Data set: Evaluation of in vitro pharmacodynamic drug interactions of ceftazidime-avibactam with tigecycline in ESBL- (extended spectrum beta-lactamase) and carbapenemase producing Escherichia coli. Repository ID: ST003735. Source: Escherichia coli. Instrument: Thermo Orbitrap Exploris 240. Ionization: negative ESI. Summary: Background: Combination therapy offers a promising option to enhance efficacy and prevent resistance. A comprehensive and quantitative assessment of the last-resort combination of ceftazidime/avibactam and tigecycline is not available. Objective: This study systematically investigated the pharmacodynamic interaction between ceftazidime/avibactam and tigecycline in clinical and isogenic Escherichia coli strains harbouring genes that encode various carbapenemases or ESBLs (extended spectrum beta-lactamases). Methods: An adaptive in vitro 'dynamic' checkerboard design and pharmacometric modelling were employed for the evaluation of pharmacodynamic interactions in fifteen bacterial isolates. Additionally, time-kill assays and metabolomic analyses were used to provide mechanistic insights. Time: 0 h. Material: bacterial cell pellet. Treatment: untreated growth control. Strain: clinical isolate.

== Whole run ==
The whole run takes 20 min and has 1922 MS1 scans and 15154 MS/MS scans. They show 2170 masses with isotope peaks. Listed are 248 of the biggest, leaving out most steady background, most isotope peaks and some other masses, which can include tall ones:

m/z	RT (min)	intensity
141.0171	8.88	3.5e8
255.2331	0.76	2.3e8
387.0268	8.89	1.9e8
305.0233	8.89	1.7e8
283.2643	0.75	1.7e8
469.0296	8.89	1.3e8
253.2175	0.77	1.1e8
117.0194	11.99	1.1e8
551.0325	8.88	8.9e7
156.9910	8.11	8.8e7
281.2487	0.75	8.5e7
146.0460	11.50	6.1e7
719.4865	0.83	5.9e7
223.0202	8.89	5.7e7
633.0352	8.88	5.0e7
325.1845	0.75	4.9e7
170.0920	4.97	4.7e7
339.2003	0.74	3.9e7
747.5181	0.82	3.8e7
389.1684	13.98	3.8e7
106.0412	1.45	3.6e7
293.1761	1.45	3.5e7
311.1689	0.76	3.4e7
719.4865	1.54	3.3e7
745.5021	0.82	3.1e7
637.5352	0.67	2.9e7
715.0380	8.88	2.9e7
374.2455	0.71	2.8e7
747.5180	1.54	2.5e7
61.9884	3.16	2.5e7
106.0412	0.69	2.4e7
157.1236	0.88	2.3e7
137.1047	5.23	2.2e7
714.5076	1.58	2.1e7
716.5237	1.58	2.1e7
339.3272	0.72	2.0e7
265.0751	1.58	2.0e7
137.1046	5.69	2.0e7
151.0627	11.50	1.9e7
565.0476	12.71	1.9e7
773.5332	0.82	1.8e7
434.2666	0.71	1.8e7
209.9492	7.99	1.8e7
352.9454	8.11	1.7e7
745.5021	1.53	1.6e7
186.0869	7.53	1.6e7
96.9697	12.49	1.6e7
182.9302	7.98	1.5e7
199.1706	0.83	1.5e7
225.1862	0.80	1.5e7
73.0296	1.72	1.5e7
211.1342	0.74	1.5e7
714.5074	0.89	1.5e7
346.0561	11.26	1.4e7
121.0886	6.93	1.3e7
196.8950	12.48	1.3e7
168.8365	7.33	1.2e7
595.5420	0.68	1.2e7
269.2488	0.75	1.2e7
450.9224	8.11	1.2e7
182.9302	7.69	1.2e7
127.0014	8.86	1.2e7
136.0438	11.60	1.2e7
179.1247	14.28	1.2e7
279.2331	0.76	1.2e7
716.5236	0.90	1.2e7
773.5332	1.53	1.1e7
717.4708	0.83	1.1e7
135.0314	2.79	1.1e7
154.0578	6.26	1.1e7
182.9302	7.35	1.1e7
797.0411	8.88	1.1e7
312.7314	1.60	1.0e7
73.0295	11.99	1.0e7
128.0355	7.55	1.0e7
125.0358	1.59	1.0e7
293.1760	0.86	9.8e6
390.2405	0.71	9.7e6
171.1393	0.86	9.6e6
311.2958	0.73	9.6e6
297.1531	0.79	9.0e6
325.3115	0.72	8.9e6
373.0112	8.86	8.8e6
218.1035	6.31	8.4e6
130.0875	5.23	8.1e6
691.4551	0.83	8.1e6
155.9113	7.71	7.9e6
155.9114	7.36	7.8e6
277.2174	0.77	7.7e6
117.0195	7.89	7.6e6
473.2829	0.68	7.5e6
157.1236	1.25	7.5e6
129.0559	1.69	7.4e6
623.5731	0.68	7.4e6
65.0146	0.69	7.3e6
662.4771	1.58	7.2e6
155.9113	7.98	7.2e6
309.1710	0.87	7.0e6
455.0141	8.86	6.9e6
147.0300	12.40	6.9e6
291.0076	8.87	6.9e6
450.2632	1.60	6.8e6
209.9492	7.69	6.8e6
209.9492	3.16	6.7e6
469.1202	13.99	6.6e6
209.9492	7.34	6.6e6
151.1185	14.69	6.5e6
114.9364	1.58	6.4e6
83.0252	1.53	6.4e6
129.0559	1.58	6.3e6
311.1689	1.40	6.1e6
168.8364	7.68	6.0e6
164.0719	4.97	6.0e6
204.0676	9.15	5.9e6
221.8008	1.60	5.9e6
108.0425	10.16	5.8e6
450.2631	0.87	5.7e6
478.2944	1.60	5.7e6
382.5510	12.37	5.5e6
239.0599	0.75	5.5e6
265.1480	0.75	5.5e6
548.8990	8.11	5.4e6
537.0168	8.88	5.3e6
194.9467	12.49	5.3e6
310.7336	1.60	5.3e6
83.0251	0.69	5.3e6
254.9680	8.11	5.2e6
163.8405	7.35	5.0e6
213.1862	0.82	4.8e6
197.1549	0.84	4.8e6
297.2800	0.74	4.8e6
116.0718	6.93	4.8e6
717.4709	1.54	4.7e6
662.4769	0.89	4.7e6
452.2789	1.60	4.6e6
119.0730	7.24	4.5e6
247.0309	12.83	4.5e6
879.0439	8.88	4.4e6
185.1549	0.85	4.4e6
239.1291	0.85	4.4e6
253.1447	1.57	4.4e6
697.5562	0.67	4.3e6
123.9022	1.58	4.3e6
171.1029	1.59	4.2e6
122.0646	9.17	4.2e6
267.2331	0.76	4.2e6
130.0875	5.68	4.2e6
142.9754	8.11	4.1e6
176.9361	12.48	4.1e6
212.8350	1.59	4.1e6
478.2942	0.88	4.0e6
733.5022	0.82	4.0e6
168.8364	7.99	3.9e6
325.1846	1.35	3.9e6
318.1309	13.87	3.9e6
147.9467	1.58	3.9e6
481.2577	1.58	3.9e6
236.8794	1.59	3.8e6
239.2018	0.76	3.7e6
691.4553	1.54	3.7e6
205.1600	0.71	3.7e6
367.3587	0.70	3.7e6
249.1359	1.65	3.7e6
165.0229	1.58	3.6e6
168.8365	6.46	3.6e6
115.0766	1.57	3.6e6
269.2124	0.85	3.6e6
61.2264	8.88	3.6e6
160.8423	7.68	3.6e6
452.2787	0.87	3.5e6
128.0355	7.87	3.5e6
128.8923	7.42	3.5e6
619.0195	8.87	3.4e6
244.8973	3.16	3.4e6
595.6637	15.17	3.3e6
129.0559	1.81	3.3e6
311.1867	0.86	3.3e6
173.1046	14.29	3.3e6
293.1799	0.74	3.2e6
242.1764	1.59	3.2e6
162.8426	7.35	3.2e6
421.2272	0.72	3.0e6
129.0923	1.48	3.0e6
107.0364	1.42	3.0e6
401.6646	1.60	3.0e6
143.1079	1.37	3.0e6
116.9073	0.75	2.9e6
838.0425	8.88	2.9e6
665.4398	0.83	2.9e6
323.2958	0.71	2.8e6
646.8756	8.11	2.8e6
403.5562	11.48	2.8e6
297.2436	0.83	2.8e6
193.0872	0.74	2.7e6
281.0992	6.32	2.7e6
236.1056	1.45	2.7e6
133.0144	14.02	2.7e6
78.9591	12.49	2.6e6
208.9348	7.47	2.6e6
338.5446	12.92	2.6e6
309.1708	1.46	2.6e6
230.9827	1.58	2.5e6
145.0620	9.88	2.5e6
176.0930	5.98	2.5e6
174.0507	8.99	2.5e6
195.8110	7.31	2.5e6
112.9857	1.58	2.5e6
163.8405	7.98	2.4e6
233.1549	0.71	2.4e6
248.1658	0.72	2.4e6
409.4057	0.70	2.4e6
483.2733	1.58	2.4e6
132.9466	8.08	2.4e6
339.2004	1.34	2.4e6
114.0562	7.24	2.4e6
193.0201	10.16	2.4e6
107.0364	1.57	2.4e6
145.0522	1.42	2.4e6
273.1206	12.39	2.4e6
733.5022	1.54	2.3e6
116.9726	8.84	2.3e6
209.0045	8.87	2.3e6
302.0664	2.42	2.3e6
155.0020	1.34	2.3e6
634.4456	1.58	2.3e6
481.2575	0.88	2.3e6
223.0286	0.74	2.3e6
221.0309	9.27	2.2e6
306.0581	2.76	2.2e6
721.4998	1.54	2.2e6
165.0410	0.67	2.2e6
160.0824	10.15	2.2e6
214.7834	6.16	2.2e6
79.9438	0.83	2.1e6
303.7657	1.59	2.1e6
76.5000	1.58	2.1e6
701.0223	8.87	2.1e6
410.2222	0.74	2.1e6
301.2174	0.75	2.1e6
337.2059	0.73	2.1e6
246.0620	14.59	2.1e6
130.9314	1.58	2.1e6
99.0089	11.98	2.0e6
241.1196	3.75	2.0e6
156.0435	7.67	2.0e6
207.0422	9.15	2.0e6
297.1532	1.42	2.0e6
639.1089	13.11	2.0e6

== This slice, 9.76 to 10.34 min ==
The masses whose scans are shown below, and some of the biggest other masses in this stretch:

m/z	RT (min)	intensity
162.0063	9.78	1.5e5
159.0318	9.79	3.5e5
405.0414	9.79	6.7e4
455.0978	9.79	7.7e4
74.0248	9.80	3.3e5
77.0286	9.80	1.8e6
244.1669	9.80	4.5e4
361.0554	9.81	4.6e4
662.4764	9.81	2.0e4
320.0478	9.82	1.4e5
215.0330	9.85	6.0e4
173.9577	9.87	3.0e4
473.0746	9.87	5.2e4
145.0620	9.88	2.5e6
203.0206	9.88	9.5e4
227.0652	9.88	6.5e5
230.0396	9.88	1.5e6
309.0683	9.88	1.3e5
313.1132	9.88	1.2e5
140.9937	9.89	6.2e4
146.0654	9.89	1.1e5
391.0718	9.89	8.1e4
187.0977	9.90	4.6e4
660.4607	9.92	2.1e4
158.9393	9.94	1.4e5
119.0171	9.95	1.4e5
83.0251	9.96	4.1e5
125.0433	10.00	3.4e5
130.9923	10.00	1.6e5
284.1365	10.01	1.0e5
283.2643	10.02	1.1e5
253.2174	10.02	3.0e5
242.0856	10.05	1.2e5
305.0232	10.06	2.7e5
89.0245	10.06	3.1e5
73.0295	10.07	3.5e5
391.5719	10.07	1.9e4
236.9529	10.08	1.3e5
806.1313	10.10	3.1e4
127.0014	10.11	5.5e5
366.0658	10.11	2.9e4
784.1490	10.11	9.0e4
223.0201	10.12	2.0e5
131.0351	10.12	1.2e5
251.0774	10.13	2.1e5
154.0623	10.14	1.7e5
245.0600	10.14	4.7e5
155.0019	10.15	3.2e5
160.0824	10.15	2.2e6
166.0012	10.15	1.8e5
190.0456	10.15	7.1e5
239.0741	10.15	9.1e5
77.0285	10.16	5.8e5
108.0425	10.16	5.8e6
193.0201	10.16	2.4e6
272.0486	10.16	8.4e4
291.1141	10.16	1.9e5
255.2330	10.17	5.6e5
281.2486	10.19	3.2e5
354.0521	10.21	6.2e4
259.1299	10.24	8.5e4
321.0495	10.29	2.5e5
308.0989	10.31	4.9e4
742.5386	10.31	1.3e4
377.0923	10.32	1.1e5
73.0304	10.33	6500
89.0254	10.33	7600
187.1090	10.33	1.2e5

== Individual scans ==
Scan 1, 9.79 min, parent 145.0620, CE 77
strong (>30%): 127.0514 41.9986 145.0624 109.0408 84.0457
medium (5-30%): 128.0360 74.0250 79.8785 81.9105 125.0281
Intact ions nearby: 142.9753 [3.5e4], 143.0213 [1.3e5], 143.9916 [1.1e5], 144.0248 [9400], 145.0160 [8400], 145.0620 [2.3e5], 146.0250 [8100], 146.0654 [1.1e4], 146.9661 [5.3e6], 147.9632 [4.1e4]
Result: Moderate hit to Glutamine, C(N)(CCC(=N)O)C(=O)O; C5H10N2O3 as [M-H]-. The formula is firmer than the structure. Alternative with the same formula: Ala-gly (CC(N)C(O)=NCC(=O)O).
Peak assignments: m/z 41.9986 CNO- loss of C4H9NO2; m/z 74.0250 C2H4NO2- loss of C3H5NO; m/z 84.0457 C4H6NO- loss of CH3NO2; m/z 109.0408 C5H5N2O- loss of 2 H2O; m/z 127.0514 C5H7N2O2- loss of H2O; m/z 128.0360 C5H6NO3- loss of NH3; m/z 145.0624 C5H9N2O3- precursor

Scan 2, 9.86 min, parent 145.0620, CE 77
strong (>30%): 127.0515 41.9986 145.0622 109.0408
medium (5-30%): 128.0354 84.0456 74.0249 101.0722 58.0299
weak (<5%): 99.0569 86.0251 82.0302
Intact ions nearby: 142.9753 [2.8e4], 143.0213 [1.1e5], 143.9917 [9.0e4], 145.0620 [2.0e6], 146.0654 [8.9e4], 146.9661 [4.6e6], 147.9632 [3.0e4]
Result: Glutamine, C5H10N2O3, [M-H]-, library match (level 2). SMILES C(CC(=N)O)C(N)C(=O)O Could also be Ala-gly (CC(N)C(O)=NCC(=O)O).
Peak assignments: m/z 41.9986 CNO- loss of C4H9NO2; m/z 58.0299 C2H4NO- loss of C3H5NO2; m/z 74.0249 C2H4NO2- loss of C3H5NO; m/z 82.0302 C4H4NO- loss of CH5NO2; m/z 84.0456 C4H6NO- loss of CH3NO2; m/z 86.0251 C3H4NO2- loss of C2H5NO; m/z 99.0569 C4H7N2O- loss of CH2O2; m/z 101.0722 C4H9N2O- loss of CO2; m/z 109.0408 C5H5N2O- loss of 2 H2O; m/z 127.0515 C5H7N2O2- loss of H2O; m/z 128.0354 C5H6NO3- loss of NH3; m/z 145.0622 C5H9N2O3- precursor

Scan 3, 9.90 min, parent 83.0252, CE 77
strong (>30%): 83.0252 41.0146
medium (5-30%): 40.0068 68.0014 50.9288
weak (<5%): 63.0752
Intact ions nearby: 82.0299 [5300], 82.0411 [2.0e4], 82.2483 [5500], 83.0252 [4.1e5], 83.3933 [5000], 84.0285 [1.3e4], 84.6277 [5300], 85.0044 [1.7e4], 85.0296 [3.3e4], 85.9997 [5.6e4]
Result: C3H3N2O-; most likely C3H4N2O as [M-H]-. No structure assigned.
Peak assignments: m/z 68.0014 C2N2O-•; m/z 83.0252 C3H3N2O- precursor
Possible structures for C3H4N2O [M-H]- (probability): N-cyanoacetamide, CC(=O)NC#N, p=0.43; other, p=0.57

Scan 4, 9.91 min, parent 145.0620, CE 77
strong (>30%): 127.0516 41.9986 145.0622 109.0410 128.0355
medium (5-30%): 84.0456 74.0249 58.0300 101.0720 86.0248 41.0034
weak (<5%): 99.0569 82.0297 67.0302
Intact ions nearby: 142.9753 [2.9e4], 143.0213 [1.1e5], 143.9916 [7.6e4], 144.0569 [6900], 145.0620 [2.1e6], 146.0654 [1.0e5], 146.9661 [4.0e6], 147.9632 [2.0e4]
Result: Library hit: Glutamine; C5H10N2O3; [M-H]-; N=C(O)CCC(N)C(=O)O. Alternative with the same formula: Ala-gly (CC(N)C(O)=NCC(=O)O).
Peak assignments: m/z 41.9986 CNO- loss of C4H9NO2; m/z 58.0300 C2H4NO- loss of C3H5NO2; m/z 67.0302 C3H3N2- loss of C2H6O3; m/z 74.0249 C2H4NO2- loss of C3H5NO; m/z 82.0297 C4H4NO- loss of CH5NO2; m/z 84.0456 C4H6NO- loss of CH3NO2; m/z 86.0248 C3H4NO2- loss of C2H5NO; m/z 99.0569 C4H7N2O- loss of CH2O2; m/z 101.0720 C4H9N2O- loss of CO2; m/z 109.0410 C5H5N2O- loss of 2 H2O; m/z 127.0516 C5H7N2O2- loss of H2O; m/z 128.0355 C5H6NO3- loss of NH3; m/z 145.0622 C5H9N2O3- precursor

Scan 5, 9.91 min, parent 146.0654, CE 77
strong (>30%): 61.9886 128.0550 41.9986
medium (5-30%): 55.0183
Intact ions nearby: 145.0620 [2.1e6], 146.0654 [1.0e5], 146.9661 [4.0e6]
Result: Composition C5H9N2O3-; not identified further. The selected precursor is its M+1 isotope peak.

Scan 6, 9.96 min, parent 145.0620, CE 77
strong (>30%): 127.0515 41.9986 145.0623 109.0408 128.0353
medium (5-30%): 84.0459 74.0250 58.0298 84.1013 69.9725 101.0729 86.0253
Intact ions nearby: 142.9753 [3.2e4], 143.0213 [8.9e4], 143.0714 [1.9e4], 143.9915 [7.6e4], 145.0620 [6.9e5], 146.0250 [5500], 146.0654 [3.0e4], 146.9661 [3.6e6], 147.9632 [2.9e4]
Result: Level 2: Glutamine | C5H10N2O3 | [M-H]- | OC(=N)CCC(N)C(=O)O Could also be Ala-gly (CC(N)C(O)=NCC(=O)O).
Peak assignments: m/z 41.9986 CNO- loss of C4H9NO2; m/z 58.0298 C2H4NO- loss of C3H5NO2; m/z 74.0250 C2H4NO2- loss of C3H5NO; m/z 84.0459 C4H6NO- loss of CH3NO2; m/z 86.0253 C3H4NO2- loss of C2H5NO; m/z 101.0729 C4H9N2O- loss of CO2; m/z 109.0408 C5H5N2O- loss of 2 H2O; m/z 127.0515 C5H7N2O2- loss of H2O; m/z 128.0353 C5H6NO3- loss of NH3; m/z 145.0623 C5H9N2O3- precursor

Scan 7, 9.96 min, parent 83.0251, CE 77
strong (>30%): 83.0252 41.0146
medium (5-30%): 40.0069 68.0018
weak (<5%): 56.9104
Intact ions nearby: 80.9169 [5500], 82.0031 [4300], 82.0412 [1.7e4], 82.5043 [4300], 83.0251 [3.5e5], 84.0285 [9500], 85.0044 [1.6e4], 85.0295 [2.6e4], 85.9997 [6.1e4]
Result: C3H3N2O-; most likely C3H4N2O as [M-H]-. No structure assigned.
Peak assignments: m/z 68.0018 C2N2O-•; m/z 83.0252 C3H3N2O- precursor
Possible structures for C3H4N2O [M-H]- (probability): N-cyanoacetamide, CC(=O)NC#N, p=0.43; other, p=0.57

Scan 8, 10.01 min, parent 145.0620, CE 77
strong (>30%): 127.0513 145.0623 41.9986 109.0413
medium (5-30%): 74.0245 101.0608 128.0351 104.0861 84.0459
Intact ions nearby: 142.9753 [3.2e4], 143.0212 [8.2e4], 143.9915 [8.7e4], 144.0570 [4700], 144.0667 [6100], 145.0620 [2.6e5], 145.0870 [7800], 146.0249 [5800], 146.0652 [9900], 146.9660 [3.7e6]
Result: Tentative: Glutamine (C5H10N2O3, [M-H]-), N=C(O)CCC(N)C(=O)O, or a close isomer. Ambiguous: Ala-gly (CC(N)C(O)=NCC(=O)O) fits too.
Peak assignments: m/z 74.0245 C2H4NO2- loss of C3H5NO; m/z 84.0459 C4H6NO- loss of CH3NO2; m/z 109.0413 C5H5N2O- loss of 2 H2O; m/z 127.0513 C5H7N2O2- loss of H2O; m/z 128.0351 C5H6NO3- loss of NH3; m/z 145.0623 C5H9N2O3- precursor

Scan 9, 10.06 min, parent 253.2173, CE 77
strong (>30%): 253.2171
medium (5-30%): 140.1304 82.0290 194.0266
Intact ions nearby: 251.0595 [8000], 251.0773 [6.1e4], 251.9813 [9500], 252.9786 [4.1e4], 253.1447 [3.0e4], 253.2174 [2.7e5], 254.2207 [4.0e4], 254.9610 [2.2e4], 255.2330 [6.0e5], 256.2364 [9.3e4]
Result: Composition C16H29O2-; not identified further.

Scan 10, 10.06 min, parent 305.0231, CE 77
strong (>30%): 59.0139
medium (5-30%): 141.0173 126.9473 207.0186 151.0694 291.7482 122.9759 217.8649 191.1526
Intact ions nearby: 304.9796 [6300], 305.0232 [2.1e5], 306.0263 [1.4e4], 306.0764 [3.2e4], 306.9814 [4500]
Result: Probably not a sample metabolite as such: salt cluster ion, C8H12O8Na3-. A better scan would help confirm this.

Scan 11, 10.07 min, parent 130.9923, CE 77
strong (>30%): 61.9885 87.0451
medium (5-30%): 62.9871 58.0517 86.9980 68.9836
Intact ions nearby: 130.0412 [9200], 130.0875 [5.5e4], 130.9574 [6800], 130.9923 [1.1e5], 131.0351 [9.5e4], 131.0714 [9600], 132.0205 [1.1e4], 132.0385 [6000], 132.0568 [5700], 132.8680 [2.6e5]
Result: Reads as inorganic or metal-containing ion. A better scan would help confirm this. The spectrum may be mixed.

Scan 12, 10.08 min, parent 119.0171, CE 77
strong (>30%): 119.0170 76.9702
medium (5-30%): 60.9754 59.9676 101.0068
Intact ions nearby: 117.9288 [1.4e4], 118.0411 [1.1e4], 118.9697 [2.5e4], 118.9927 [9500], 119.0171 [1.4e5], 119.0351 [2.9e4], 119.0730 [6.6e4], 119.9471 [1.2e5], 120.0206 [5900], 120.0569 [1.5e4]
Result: Tentative composition C4H7O2S-. Likely class: Sulfonyls. The spectrum may be mixed.
Peak assignments: m/z 60.9754 CHOS- loss of C3H6O; m/z 76.9702 CHO2S- loss of C3H6; m/z 101.0068 C4H5OS- loss of H2O; m/z 119.0170 C4H7O2S- precursor

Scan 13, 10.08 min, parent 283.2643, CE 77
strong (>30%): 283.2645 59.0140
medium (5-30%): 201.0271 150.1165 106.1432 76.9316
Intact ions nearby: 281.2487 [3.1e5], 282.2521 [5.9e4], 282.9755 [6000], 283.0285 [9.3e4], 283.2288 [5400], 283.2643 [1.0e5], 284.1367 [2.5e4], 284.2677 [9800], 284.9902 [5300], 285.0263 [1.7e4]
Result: Composition C18H35O2-; not identified further.

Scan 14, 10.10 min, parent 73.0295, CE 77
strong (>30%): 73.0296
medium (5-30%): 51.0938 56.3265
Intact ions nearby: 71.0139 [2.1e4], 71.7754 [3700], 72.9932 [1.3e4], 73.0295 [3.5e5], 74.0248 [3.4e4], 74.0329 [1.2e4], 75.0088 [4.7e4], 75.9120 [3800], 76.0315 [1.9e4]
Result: Composition C3H5O2-; not identified further. A better scan would help confirm this.

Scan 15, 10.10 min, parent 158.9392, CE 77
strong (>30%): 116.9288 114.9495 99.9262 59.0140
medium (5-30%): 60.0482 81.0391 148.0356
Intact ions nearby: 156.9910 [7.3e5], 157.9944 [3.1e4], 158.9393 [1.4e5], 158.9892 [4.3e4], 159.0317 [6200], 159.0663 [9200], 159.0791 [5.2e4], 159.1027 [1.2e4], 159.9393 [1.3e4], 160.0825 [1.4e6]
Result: Reads as inorganic or metal-containing ion.

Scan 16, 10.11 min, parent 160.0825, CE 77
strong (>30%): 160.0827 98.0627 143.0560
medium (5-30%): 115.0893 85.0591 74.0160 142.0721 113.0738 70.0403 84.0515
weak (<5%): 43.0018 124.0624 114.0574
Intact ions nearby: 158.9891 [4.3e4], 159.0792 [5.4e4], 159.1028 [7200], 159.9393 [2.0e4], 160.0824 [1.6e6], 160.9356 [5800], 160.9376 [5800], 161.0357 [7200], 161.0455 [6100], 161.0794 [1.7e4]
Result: Losses from the precursor: NH3 to 143.0560, H2O to 142.0721.

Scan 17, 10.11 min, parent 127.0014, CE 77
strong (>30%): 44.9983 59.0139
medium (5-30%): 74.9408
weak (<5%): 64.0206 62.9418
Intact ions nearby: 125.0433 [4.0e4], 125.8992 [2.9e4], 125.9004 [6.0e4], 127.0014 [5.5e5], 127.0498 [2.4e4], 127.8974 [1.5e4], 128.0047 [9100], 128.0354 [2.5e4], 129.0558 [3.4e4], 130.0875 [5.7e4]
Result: Probably not a sample metabolite as such: salt cluster ion, C3H4O4Na-.

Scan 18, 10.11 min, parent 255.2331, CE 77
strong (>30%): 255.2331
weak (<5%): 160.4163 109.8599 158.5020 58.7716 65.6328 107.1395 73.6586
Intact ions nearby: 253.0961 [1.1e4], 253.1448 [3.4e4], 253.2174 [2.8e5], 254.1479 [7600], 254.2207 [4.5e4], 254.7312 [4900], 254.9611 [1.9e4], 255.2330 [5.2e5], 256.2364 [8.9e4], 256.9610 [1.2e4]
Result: Composition C16H31O2-; not identified further. A better scan would help confirm this.

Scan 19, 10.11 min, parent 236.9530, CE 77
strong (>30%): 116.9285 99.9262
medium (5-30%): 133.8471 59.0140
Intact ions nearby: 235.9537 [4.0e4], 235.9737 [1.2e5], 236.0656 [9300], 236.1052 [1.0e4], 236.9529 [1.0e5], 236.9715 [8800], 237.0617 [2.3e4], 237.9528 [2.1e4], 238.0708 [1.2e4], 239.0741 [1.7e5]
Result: Reads as inorganic or metal-containing ion. A better scan would help confirm this.

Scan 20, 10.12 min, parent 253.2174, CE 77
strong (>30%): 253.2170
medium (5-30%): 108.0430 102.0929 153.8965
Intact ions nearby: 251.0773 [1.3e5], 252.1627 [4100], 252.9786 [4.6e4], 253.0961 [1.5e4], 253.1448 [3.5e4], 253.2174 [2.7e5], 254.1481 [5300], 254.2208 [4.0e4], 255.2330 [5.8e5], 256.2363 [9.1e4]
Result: Composition C16H29O2-; not identified further.

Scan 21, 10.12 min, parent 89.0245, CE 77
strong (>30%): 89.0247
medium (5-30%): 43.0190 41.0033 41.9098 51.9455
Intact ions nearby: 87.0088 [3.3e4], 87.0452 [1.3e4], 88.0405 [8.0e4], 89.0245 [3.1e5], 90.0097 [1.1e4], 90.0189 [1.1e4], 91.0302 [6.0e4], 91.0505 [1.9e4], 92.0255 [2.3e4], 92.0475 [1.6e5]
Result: Composition C3H5O3-; not identified further.
Peak assignments: m/z 41.0033 C2HO- loss of CH4O2; m/z 43.0190 C2H3O- loss of CH2O2; m/z 89.0247 C3H5O3- precursor

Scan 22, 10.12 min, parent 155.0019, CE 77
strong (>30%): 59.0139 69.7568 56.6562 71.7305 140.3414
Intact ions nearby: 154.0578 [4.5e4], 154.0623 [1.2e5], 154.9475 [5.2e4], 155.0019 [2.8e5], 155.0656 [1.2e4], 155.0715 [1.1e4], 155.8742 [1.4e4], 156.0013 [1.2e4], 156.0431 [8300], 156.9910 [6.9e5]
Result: Tentative composition C3H7O5S-. A better scan would help confirm this.

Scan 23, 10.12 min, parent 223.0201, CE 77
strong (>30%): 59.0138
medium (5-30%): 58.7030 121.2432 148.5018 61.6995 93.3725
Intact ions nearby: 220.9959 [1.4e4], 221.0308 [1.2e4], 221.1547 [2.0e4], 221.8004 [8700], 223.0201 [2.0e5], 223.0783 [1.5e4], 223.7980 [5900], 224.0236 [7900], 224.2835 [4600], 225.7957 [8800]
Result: Probably not a sample metabolite as such: salt cluster ion, C6H9O6Na2-. A better scan would help confirm this.

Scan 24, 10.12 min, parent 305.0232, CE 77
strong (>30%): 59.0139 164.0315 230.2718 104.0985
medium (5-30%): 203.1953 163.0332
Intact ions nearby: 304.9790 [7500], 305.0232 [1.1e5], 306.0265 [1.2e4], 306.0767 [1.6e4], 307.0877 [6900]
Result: Probably not a sample metabolite as such: salt cluster ion, C8H12O8Na3-. A better scan would help confirm this.

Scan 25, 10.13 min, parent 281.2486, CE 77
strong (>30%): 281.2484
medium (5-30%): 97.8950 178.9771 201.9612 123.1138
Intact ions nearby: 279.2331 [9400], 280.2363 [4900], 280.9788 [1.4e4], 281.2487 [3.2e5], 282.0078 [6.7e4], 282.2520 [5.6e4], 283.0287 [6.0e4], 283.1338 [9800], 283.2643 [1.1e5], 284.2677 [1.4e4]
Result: Composition C18H33O2-; not identified further.

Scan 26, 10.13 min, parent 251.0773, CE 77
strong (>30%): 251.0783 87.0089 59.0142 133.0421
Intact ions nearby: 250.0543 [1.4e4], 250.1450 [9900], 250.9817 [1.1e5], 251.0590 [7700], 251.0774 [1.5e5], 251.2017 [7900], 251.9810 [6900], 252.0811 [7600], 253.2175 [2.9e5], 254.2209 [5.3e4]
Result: Tentative composition C9H15O8-.
Peak assignments: m/z 59.0142 C2H3O2- loss of C7H12O6; m/z 87.0089 C3H3O3- loss of C6H12O5; m/z 251.0783 C9H15O8- precursor
Possible structures (probability): CC1(C)OC(C(O)C(O)CO)C(O)(C(=O)O)O1 as [M-H]-, p=0.30; Diethyl tartrate, CCOC(=O)C(O)C(O)C(=O)OCC as [M+HCOO]-, p=0.07; other, p=0.63

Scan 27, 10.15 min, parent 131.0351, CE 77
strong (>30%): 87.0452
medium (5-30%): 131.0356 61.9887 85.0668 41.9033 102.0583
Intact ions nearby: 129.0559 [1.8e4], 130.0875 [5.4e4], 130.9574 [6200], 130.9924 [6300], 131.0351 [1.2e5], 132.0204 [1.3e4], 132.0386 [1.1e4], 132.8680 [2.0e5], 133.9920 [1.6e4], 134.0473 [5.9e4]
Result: Composition C5H7O4-; not identified further.
Peak assignments: m/z 87.0452 C4H7O2- loss of CO2; m/z 131.0356 C5H7O4- precursor

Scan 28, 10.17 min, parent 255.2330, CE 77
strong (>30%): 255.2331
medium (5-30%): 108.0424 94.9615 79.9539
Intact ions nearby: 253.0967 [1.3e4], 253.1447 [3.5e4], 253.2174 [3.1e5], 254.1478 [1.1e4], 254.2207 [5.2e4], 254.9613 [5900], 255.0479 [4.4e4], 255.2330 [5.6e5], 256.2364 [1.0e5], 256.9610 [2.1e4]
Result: Composition C16H31O2-; not identified further.

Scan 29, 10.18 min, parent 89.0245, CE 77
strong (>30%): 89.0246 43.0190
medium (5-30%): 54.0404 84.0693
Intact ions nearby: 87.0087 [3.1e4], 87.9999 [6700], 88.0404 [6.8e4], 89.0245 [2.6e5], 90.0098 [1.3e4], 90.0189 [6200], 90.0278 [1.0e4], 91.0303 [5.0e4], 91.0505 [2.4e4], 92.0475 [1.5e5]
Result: Composition C3H5O3-; not identified further.
Peak assignments: m/z 43.0190 C2H3O- loss of CH2O2; m/z 89.0246 C3H5O3- precursor

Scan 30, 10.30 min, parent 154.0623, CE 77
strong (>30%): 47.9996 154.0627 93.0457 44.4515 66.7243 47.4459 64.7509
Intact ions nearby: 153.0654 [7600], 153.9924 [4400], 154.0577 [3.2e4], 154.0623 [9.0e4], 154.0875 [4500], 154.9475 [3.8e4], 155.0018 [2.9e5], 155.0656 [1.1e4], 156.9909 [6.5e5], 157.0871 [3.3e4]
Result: C6H8N3O2-; most likely C6H9N3O2 as [M-H]-. No structure assigned.
Peak assignments: m/z 47.9996 C4-•; m/z 93.0457 C5H5N2- loss of CH3NO2; m/z 154.0627 C6H8N3O2- precursor
Possible structures for C6H9N3O2 [M-H]- (probability): histidine, NC(Cc1c[nH]cn1)C(=O)O, p=0.16; other, p=0.84

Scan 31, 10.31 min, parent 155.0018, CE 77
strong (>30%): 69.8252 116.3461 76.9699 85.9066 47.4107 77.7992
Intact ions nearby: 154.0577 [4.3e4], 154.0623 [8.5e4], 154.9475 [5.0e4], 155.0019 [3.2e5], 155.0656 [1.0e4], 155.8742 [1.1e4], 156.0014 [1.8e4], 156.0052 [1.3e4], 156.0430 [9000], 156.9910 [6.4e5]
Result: Tentative composition C3H7O5S-. A better scan would help confirm this. Some main peaks are unassigned, so the spectrum may be mixed.

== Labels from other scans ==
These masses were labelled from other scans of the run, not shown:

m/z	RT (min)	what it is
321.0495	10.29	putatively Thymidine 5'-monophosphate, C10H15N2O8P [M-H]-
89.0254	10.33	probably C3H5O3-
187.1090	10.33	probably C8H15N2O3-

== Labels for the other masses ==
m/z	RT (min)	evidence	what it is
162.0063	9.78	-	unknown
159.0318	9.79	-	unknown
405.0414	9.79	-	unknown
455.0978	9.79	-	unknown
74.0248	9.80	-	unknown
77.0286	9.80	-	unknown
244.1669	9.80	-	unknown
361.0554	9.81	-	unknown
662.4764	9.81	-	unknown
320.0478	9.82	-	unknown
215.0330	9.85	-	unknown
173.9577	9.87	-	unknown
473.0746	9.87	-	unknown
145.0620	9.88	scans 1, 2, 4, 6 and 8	putatively Glutamine or an isomer, C5H10N2O3 [M-H]-
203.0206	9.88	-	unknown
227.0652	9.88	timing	probably [M-H+CH3COONa]- of the molecule that gives 145.0620 (putatively Glutamine or an isomer)
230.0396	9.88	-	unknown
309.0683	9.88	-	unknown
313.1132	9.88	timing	probably [2M+Na-2H]- of the molecule that gives 145.0620 (putatively Glutamine or an isomer)
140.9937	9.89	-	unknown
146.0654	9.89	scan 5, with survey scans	probably an isotope peak of 145.0620
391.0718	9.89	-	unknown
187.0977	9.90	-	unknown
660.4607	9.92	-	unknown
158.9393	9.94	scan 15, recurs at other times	probably an inorganic or metal-containing ion (perhaps background, or a peak's tail)
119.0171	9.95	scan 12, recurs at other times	tentatively C4H7O2S- (the spectrum may be mixed) (perhaps background, or a peak's tail)
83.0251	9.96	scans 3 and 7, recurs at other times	probably C3H4N2O [M-H]- (perhaps background, or a peak's tail)
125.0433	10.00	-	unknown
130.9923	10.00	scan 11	probably an inorganic or metal-containing ion
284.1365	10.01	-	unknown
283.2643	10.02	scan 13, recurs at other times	probably C18H35O2- (perhaps background, or a peak's tail)
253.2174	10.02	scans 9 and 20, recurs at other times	probably C16H29O2- (perhaps background, or a peak's tail)
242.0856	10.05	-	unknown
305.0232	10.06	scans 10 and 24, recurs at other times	probably a salt cluster ion (perhaps background, or a peak's tail)
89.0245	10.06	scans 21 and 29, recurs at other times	C3H5O3- (perhaps background, or a peak's tail)
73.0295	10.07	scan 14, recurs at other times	probably C3H5O2- (perhaps background, or a peak's tail)
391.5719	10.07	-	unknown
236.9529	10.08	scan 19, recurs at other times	probably an inorganic or metal-containing ion (perhaps background, or a peak's tail)
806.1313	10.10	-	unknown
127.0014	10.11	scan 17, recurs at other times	probably a salt cluster ion (perhaps background, or a peak's tail)
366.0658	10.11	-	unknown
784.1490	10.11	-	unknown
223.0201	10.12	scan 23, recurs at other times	probably a salt cluster ion (perhaps background, or a peak's tail)
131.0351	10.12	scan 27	C5H7O4-
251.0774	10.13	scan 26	tentatively C9H15O8-
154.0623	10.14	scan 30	probably C6H9N3O2 [M-H]-
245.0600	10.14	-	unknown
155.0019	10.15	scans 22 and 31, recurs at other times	tentatively C3H7O5S- (perhaps background, or a peak's tail)
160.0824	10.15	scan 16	unknown
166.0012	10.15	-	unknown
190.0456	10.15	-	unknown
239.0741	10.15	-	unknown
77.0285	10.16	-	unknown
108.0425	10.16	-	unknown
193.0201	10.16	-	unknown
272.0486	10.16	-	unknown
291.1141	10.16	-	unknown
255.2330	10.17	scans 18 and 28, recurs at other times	probably C16H31O2- (perhaps background, or a peak's tail)
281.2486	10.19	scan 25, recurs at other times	probably C18H33O2- (perhaps background, or a peak's tail)
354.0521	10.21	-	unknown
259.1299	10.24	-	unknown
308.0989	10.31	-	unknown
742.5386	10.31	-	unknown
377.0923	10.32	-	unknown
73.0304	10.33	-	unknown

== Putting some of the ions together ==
- At 9.88 min, 3 masses probably come from one molecule, putatively Glutamine or an isomer (C5H10N2O3): 145.0620 [M-H]-, 227.0652 [M-H+CH3COONa]- and 313.1132 [2M+Na-2H]-.